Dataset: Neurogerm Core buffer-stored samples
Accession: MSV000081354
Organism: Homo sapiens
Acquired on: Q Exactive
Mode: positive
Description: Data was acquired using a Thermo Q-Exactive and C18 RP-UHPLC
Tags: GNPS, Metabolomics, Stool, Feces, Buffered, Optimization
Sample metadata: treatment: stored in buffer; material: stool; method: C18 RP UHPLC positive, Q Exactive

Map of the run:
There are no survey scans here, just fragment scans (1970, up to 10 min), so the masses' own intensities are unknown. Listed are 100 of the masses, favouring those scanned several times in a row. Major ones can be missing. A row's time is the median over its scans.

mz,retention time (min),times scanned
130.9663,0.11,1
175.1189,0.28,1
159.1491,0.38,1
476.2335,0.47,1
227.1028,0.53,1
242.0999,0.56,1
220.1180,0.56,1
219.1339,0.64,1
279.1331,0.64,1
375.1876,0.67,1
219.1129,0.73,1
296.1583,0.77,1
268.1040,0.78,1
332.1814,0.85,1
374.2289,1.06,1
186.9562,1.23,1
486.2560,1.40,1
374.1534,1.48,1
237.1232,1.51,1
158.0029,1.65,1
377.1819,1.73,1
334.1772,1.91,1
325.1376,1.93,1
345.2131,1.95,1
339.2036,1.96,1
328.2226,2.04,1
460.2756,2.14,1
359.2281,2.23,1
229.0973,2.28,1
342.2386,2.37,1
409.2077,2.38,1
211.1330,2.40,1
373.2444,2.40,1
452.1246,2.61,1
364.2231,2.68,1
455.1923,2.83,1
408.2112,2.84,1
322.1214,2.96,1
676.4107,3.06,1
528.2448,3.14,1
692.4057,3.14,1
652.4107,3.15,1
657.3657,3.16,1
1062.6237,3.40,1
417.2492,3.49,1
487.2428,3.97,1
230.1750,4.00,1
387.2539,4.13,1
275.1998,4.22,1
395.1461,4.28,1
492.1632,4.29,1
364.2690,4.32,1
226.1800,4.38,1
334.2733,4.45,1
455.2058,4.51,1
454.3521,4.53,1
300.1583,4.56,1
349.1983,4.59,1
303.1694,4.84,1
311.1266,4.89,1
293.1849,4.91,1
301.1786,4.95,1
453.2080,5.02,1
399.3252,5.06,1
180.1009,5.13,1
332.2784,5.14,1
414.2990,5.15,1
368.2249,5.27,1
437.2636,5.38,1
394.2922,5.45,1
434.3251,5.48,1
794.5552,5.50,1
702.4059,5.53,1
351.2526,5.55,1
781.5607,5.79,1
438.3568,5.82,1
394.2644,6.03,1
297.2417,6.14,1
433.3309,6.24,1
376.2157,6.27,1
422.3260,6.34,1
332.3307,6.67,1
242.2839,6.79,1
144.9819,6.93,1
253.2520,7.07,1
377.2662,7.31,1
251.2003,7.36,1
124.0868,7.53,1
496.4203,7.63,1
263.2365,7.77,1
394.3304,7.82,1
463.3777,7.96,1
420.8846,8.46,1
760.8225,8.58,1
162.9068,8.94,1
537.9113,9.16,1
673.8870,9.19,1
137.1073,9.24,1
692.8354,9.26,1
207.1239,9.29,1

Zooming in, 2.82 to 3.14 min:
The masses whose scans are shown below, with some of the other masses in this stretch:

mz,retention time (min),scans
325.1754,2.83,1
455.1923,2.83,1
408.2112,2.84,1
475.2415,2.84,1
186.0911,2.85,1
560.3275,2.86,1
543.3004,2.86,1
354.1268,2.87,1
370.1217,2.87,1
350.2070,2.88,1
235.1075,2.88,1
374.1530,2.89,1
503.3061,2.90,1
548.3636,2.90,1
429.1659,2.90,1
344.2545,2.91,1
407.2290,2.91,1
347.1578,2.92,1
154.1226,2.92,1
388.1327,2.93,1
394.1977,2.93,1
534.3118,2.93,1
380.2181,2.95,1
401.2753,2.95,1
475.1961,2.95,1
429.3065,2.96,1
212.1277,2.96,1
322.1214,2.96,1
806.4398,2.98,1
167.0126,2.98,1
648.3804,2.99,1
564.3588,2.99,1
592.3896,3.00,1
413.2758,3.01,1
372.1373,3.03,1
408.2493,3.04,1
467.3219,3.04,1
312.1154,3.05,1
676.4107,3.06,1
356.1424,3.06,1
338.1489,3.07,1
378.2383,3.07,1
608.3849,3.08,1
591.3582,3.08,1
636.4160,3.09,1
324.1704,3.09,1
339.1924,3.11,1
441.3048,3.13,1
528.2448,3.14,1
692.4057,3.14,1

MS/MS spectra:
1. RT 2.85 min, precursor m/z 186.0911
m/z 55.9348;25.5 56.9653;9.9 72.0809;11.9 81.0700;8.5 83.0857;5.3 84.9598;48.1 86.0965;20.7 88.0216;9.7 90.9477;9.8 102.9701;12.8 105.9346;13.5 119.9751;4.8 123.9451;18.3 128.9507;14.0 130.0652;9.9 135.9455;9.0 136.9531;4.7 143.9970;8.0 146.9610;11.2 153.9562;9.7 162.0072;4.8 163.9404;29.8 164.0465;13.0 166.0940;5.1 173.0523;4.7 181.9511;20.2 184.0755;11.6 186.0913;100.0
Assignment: Ion formula probably C12H12NO+. This spectrum alone may not be enough to confirm it. Much of the strong signal is not assigned to this ion.

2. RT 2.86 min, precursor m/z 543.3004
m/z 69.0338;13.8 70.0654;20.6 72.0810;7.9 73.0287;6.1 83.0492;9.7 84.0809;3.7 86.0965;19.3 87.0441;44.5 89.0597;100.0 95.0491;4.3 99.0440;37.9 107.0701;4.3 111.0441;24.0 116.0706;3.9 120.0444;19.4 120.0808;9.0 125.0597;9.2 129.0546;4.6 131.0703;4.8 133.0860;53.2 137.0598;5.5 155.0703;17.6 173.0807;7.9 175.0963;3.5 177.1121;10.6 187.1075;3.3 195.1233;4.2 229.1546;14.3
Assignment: Low-mass fragments fit 155.0703 C8H11O3+, 133.0860 C6H13O3+, 125.0597 C7H9O2+, 120.0808 C8H10N+, 111.0441 C6H7O2+, 99.0440 C5H7O2+, 89.0597 C4H9O2+, 87.0441 C4H7O2+, 86.0965 C5H12N+, 83.0492 C5H7O+, 73.0287 C3H5O2+, 72.0810 C4H10N+, 70.0654 C4H8N+, 69.0338 C4H5O+.

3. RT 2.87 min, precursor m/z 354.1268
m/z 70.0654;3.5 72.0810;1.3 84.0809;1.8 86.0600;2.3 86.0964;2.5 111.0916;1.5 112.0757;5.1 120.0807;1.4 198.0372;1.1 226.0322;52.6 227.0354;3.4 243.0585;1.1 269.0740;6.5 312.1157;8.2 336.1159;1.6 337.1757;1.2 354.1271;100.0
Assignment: Ion formula probably C19H20N3O2S+.
Peak formulas, by exact mass: 70.0654 C4H8N+ | 86.0600 C4H8NO+ | 86.0964 C5H12N+ | 112.0757 C6H10NO+ | 226.0322 C13H8NOS+ | 269.0740 C15H13N2OS+ loss of C4H7NO | 312.1157 C17H18N3OS+ loss of C2H2O | 354.1271 precursor

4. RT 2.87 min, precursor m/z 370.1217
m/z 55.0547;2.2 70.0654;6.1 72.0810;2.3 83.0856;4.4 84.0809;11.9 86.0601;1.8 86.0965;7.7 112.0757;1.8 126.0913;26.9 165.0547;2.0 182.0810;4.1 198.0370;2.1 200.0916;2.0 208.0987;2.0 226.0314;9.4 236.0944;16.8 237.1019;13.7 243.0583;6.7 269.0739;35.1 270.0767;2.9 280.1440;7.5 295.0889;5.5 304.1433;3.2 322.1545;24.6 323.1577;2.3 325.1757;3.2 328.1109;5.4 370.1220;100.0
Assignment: Precursor loses C2H2O to 328.1109, C2H5NO2 to 295.0889. Candidate ion formulas, none certain: C19H20N3O3S+, score 0.76. Top candidate: [M+H]+ of C19H19N3O3S. Assuming C19H20N3O3S+: fragment formulas: 328.1109 C17H18N3O2S+, 322.1545 C19H20N3O2+, 304.1433 C19H18N3O+, 295.0889 C17H15N2OS+, 280.1440 C17H18N3O+, 269.0739 C15H13N2OS+, 243.0583 C13H11N2OS+, 237.1019 C15H13N2O+, 226.0314 C13H8NOS+, 198.0370 C12H8NS+, 182.0810 C9H12NO3+, 165.0547 C9H9O3+, 126.0913 C7H12NO+, 112.0757 C6H10NO+, 86.0965 C5H12N+, 86.0601 C4H8NO+, 84.0809 C5H10N+, 83.0856 C6H11+, 72.0810 C4H10N+, 70.0654 C4H8N+, 55.0547 C4H7+.

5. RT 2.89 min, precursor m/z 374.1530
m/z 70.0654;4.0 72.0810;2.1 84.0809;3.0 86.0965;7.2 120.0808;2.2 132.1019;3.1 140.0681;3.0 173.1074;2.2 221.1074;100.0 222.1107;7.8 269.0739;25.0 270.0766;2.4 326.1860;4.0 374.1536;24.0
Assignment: C19H24N3O3S+; most likely C19H23N3O3S as [M+H]+. No structure assigned.
Peak formulas, by exact mass: 70.0654 C4H8N+ | 86.0965 C5H12N+ | 221.1074 C15H13N2+ | 269.0739 C15H13N2OS+ | 326.1860 C19H24N3O2+ loss of OS | 374.1536 precursor

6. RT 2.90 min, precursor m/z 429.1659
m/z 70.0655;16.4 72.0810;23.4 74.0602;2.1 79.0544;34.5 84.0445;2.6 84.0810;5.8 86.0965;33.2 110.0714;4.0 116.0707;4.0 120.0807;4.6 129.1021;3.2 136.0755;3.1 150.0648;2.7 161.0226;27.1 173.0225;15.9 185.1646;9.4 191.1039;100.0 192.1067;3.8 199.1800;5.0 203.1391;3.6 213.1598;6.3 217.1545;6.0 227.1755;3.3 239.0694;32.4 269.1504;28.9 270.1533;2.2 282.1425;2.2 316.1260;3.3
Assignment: Tentatively Nc1nc(Cl)c(N)c(OCC2C=CC(n3cnc4c(NC5CC5)nc(N)nc43)C2)n1 (C18H21ClN10O, [M+H]+).
Peak formulas, by exact mass: 70.0655 C4H8N+ | 72.0810 C4H10N+ | 79.0544 C6H7+ | 84.0810 C5H10N+ | 86.0965 C5H12N+ | 120.0807 C8H10N+ | 161.0226 C4H6ClN4O+ | 173.0225 C5H6ClN4O+ | 191.1039 C8H11N6+ | 239.0694 C10H12ClN4O+ | 269.1504 C14H17N6+
Ranked candidates for C18H21ClN10O [M+H]+: Nc1nc(Cl)c(N)c(OCC2C=CC(n3cnc4c(NC5CC5)nc(N)nc43)C2)n1 0.52 | Nc1nc(N)c(Cl)c(OCC2C=CC(n3cnc4c(NC5CC5)nc(N)nc43)C2)n1 (in silico) 0.05 | not listed 0.43

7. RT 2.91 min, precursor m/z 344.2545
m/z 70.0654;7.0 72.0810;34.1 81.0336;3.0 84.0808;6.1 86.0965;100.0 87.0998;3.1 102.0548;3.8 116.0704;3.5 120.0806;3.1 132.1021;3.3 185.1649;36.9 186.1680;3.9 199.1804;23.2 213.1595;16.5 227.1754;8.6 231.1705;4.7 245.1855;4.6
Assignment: [M+H]+ of C17H33N3O4; a weak lead is Val-Leu-Ile, CCC(C)C(NC(=O)C(CC(C)C)NC(=O)C(N)C(C)C)C(=O)O or something close to it. Likely class: Polypeptides.
Peak formulas, by exact mass: 70.0654 C4H8N+ | 72.0810 C4H10N+ | 84.0808 C5H10N+ | 86.0965 C5H12N+ | 185.1649 C10H21N2O+ | 199.1804 C11H23N2O+ | 213.1595 C11H21N2O2+ | 227.1754 C12H23N2O2+ | 231.1705 C11H23N2O3+ | 245.1855 C12H25N2O3+ loss of C5H9NO

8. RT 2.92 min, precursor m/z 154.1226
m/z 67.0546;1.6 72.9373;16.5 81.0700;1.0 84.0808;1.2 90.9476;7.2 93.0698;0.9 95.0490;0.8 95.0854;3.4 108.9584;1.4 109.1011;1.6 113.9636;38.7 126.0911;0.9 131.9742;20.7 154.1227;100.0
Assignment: Ion formula C9H16NO+; adduct and structure open.

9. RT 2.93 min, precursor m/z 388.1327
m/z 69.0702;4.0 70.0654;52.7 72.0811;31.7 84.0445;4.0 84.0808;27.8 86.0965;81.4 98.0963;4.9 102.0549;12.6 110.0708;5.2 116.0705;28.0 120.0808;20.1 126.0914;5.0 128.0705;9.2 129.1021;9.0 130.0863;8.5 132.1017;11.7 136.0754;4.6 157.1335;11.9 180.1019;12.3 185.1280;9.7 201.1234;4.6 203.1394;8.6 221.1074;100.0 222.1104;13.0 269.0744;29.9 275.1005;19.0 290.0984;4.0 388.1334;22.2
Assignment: Candidate ion formulas, none certain: C19H22N3O4S+, score 0.50. Top candidate: [M+H]+ of C19H21N3O4S. Assuming C19H22N3O4S+: assigned ions: 269.0744 C15H13N2OS+, 221.1074 C15H13N2+, 201.1234 C9H17N2O3+, 185.1280 C9H17N2O2+, 180.1019 C10H14NO2+, 136.0754 C8H10NO+, 132.1017 C6H14NO2+, 130.0863 C6H12NO2+, 129.1021 C6H13N2O+, 128.0705 C6H10NO2+, 126.0914 C7H12NO+, 120.0808 C8H10N+, 116.0705 C5H10NO2+, 110.0708 C5H8N3+, 102.0549 C4H8NO2+, 98.0963 C6H12N+, 86.0965 C5H12N+, 84.0808 C5H10N+, 72.0811 C4H10N+, 70.0654 C4H8N+.

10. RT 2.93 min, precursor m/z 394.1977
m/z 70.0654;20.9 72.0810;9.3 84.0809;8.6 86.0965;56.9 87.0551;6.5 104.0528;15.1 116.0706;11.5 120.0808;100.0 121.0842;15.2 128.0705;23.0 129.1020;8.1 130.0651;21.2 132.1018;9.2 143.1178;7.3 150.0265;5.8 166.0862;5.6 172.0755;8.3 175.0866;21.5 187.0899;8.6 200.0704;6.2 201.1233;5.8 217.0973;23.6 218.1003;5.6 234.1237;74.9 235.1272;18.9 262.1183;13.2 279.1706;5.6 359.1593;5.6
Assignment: Ion formula probably C19H28N3O6+.
Peak formulas, by exact mass: 70.0654 C4H8N+ | 72.0810 C4H10N+ | 84.0809 C5H10N+ | 86.0965 C5H12N+ | 87.0551 C3H7N2O+ | 116.0706 C5H10NO2+ | 120.0808 C8H10N+ | 128.0705 C6H10NO2+ | 129.1020 C6H13N2O+ | 130.0651 C9H8N+ | 132.1018 C6H14NO2+ | 143.1178 C7H15N2O+ | 166.0862 C9H12NO2+ | 172.0755 C11H10NO+ | 175.0866 C10H11N2O+ | 200.0704 C12H10NO2+ | 201.1233 C9H17N2O3+ | 217.0973 C12H13N2O2+ | 234.1237 C12H16N3O2+ | 262.1183 C13H16N3O3+ | 279.1706 C15H23N2O3+ | 359.1593 C19H23N2O5+ loss of H2O + NH3
Ranked candidates for C19H27N3O6 [M+H]+: Leu-Asp-Phe, CC(C)CC(N)C(=O)NC(CC(=O)O)C(=O)NC(Cc1ccccc1)C(=O)O 0.14 | Asp-Leu-Phe, CC(C)CC(NC(=O)C(N)CC(=O)O)C(=O)NC(Cc1ccccc1)C(=O)O 0.11 | Asp-Phe-Leu, CC(C)CC(NC(=O)C(Cc1ccccc1)NC(=O)C(N)CC(=O)O)C(=O)O 0.05 | Phe-Asp-Leu, CC(C)CC(NC(=O)C(CC(=O)O)NC(=O)C(N)Cc1ccccc1)C(=O)O 0.04 | Leu-Phe-Asp, CC(C)CC(N)C(=O)NC(Cc1ccccc1)C(=O)NC(CC(=O)O)C(=O)O 0.04 | not listed 0.62

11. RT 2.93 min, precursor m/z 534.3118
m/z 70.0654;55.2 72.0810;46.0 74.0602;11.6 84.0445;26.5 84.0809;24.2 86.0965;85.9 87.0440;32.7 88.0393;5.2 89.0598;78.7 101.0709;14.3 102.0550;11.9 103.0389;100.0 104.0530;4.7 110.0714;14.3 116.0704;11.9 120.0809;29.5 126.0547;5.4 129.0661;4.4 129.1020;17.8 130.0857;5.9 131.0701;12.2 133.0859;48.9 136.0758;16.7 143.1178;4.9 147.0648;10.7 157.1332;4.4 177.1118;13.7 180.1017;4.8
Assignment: Ion formula probably C22H48NO13+.
Peak formulas, by exact mass: 87.0440 C4H7O2+ | 89.0598 C4H9O2+ | 103.0389 C4H7O3+ | 131.0701 C6H11O3+ | 133.0859 C6H13O3+ | 147.0648 C6H11O4+ | 177.1118 C8H17O4+ | 180.1017 C10H14NO2+

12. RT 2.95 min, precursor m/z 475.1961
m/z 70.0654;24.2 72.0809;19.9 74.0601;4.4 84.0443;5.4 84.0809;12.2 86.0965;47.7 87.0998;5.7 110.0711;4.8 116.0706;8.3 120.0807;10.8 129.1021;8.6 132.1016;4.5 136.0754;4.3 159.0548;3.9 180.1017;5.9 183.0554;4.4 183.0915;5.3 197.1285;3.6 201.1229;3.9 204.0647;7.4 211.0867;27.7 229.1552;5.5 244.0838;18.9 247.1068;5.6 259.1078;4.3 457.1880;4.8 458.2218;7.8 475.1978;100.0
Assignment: Low-mass fragments fit 129.1021 C6H13N2O+, 120.0807 C8H10N+, 116.0706 C5H10NO2+, 110.0711 C5H8N3+, 86.0965 C5H12N+, 84.0809 C5H10N+, 84.0443 C4H6NO+, 74.0601 C3H8NO+, 72.0809 C4H10N+, 70.0654 C4H8N+.

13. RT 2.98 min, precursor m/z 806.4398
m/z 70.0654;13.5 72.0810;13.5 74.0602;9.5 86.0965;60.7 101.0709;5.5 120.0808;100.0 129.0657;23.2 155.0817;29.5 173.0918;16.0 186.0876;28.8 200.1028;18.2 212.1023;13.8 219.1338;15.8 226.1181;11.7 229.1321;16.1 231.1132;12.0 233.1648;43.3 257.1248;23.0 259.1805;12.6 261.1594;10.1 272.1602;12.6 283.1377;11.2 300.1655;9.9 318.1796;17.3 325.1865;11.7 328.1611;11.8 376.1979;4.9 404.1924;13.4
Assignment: Low-mass fragments fit 173.0918 C7H13N2O3+, 155.0817 C7H11N2O2+, 129.0657 C5H9N2O2+, 120.0808 C8H10N+, 101.0709 C4H9N2O+, 86.0965 C5H12N+, 74.0602 C3H8NO+, 72.0810 C4H10N+, 70.0654 C4H8N+.

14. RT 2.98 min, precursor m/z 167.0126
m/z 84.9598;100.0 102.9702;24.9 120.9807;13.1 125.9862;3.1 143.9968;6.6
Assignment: Likely inorganic or metal-containing ion.

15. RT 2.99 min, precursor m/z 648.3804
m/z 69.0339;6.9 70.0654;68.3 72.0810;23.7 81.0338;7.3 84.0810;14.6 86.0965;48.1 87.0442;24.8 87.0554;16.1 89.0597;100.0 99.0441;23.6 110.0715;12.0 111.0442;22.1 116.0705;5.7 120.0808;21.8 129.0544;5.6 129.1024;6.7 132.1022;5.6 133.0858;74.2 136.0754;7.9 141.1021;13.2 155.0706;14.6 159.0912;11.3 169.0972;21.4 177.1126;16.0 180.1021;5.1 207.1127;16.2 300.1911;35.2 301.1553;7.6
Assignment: Ion formula probably C28H58NO15+.
Peak formulas, by exact mass: 69.0339 C4H5O+ | 81.0338 C5H5O+ | 87.0442 C4H7O2+ | 89.0597 C4H9O2+ | 99.0441 C5H7O2+ | 111.0442 C6H7O2+ | 129.0544 C6H9O3+ | 133.0858 C6H13O3+ | 155.0706 C8H11O3+ | 177.1126 C8H17O4+ | 180.1021 C10H14NO2+

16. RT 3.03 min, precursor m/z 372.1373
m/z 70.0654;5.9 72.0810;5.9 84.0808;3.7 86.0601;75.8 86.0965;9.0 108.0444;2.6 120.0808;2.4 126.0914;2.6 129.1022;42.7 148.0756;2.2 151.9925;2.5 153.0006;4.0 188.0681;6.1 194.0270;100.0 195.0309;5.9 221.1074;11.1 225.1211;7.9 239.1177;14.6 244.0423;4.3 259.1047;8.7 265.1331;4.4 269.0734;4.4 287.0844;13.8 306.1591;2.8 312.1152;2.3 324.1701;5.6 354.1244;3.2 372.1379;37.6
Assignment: Candidate ion formulas, none certain: C19H22N3O3S+, score 0.88. Top candidate: [M+H]+ of C19H21N3O3S. Assuming C19H22N3O3S+: fragment formulas: 324.1701 C19H22N3O2+, 287.0844 C15H15N2O2S+, 269.0734 C15H13N2OS+, 265.1331 C17H17N2O+, 244.0423 C13H10NO2S+, 239.1177 C15H15N2O+, 221.1074 C15H13N2+, 194.0270 C9H8NO2S+, 153.0006 C7H5O2S+, 129.1022 C6H13N2O+, 86.0965 C5H12N+, 86.0601 C4H8NO+, 72.0810 C4H10N+, 70.0654 C4H8N+.

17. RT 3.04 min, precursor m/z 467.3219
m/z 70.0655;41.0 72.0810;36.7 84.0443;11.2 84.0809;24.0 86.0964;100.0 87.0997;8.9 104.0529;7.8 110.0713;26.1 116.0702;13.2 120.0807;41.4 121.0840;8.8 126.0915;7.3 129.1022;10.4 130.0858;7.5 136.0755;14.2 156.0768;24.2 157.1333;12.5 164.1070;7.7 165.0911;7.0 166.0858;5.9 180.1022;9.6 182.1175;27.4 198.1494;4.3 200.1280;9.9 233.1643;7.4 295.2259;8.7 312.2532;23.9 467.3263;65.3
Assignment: Low-mass fragments fit 164.1070 C10H14NO+, 129.1022 C6H13N2O+, 126.0915 C7H12NO+, 120.0807 C8H10N+, 116.0702 C5H10NO2+, 110.0713 C5H8N3+, 86.0964 C5H12N+, 84.0809 C5H10N+, 84.0443 C4H6NO+, 72.0810 C4H10N+, 70.0655 C4H8N+. Candidate ion formulas, none certain: C24H43N4O5+, score 0.34.

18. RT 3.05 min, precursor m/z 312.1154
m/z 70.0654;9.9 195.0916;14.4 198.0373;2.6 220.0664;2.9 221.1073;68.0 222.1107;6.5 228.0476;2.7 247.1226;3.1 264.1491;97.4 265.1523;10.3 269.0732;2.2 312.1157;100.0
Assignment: [M+H]+ of C17H17N3OS, probably 6-piperazin-1-ylbenzo[b][1,4]benzothiazepine 11-oxide, O=S1c2ccccc2N=C(N2CCNCC2)c2ccccc21. Likely class: Benzothiazepines.
Peak formulas, by exact mass: 70.0654 C4H8N+ | 195.0916 C13H11N2+ | 221.1073 C15H13N2+ loss of C2H5NOS | 264.1491 C17H18N3+ loss of OS | 312.1157 precursor
Ranked candidates for C17H17N3OS [M+H]+: 6-piperazin-1-ylbenzo[b][1,4]benzothiazepine 11-oxide, O=S1c2ccccc2N=C(N2CCNCC2)c2ccccc21 0.77 | not listed 0.23

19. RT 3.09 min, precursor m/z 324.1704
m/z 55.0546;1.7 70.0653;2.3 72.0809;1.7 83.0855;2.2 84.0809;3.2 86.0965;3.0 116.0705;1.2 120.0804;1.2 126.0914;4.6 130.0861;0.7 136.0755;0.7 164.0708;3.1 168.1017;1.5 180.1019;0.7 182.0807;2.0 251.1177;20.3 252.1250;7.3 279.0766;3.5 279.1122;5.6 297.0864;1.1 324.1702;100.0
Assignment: C19H22N3O2+; most likely C19H21N3O2 as [M+H]+. No structure assigned.
Peak formulas, by exact mass: 55.0546 C4H7+ | 70.0653 C4H8N+ | 72.0809 C4H10N+ | 83.0855 C6H11+ | 84.0809 C5H10N+ | 86.0965 C5H12N+ | 116.0705 C5H10NO2+ | 120.0804 C8H10N+ | 126.0914 C7H12NO+ | 164.0708 C9H10NO2+ | 168.1017 C9H14NO2+ | 251.1177 C16H15N2O+ loss of C3H7NO | 252.1250 C16H16N2O+• | 279.1122 C17H15N2O2+ loss of C2H7N | 324.1702 precursor

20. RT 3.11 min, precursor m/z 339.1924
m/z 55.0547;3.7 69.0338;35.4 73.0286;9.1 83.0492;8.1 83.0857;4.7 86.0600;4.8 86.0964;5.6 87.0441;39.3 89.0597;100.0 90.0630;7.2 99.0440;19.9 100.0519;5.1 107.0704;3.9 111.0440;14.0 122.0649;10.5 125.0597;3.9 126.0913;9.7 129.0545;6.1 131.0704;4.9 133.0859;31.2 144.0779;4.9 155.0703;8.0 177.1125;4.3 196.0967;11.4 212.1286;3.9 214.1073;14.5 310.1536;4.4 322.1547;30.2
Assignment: Low-mass fragments fit 155.0703 C8H11O3+, 133.0859 C6H13O3+, 126.0913 C7H12NO+, 111.0440 C6H7O2+, 99.0440 C5H7O2+, 89.0597 C4H9O2+, 87.0441 C4H7O2+, 86.0964 C5H12N+, 83.0492 C5H7O+, 73.0286 C3H5O2+, 69.0338 C4H5O+.

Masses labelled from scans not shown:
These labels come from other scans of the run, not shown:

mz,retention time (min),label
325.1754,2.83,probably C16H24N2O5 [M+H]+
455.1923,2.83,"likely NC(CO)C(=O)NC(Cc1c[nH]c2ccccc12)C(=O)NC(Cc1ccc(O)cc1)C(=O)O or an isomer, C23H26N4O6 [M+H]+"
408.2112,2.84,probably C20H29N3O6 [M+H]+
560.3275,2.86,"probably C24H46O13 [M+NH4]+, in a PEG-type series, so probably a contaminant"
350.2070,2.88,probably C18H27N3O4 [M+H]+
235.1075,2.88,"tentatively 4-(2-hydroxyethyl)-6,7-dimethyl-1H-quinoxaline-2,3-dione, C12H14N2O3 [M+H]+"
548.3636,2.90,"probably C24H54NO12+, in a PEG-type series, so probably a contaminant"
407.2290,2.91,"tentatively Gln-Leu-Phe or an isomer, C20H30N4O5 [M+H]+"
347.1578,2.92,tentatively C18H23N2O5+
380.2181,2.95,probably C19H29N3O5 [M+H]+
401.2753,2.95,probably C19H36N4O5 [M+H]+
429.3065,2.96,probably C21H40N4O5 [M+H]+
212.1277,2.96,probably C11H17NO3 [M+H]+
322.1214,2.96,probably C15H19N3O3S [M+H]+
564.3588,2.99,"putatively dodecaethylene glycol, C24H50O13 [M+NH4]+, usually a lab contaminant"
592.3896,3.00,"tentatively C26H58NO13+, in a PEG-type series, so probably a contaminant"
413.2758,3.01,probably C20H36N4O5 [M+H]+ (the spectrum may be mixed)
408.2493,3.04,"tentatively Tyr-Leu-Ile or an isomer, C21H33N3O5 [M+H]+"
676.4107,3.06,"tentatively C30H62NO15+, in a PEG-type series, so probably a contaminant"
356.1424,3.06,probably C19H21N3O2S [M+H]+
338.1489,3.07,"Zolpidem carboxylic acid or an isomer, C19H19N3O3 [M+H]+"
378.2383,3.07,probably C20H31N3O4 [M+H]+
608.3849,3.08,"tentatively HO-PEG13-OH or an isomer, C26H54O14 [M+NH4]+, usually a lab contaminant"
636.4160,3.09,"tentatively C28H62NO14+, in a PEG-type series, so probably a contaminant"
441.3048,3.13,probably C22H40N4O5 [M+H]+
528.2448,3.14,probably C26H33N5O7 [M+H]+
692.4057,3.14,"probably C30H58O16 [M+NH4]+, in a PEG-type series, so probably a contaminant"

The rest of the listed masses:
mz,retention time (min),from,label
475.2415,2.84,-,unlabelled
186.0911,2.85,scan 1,tentatively C12H12NO+ (the spectrum may be mixed)
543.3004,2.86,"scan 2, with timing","probably [M+H]+ of the molecule that gives 560.3275 (C24H46O13), in a PEG-type series, so probably a contaminant"
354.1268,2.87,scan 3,tentatively C19H20N3O2S+
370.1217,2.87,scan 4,unlabelled
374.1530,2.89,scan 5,probably C19H23N3O3S [M+H]+
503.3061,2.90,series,"likely a PEG-type polymer or detergent, one of a series 44.026 Da apart in neutral mass"
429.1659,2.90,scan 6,"tentatively Nc1nc(Cl)c(N)c(OCC2C=CC(n3cnc4c(NC5CC5)nc(N)nc43)C2)n1, C18H21ClN10O [M+H]+"
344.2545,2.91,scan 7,"tentatively Val-Leu-Ile or an isomer, C17H33N3O4 [M+H]+"
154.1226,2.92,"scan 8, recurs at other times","probably C9H16NO+ (perhaps background, or a peak's tail)"
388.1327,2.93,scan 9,unlabelled
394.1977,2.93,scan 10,tentatively C19H28N3O6+
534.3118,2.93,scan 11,tentatively C22H48NO13+
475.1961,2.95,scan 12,unlabelled
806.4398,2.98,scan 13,unlabelled
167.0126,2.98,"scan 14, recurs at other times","probably an inorganic or metal-containing ion (perhaps background, or a peak's tail)"
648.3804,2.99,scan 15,"tentatively C28H58NO15+, in a PEG-type series, so probably a contaminant"
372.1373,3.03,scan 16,unlabelled
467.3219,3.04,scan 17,unlabelled
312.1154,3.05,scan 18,"likely 6-piperazin-1-ylbenzo[b][1,4]benzothiazepine 11-oxide, C17H17N3OS [M+H]+"
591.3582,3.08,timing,"probably [M+H]+ of the molecule that gives 608.3849 (tentatively HO-PEG13-OH or an isomer), usually a lab contaminant"
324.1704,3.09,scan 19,probably C19H21N3O2 [M+H]+
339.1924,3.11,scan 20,unlabelled

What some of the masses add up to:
- At 2.86 min, 2 masses probably come from one molecule, C24H46O13, in a PEG-type series, so probably a contaminant: 560.3275 [M+NH4]+ and 543.3004 [M+H]+.
- At 3.08 min, 2 masses probably come from one molecule, tentatively HO-PEG13-OH or an isomer (C26H54O14), usually a lab contaminant: 608.3849 [M+NH4]+ and 591.3582 [M+H]+.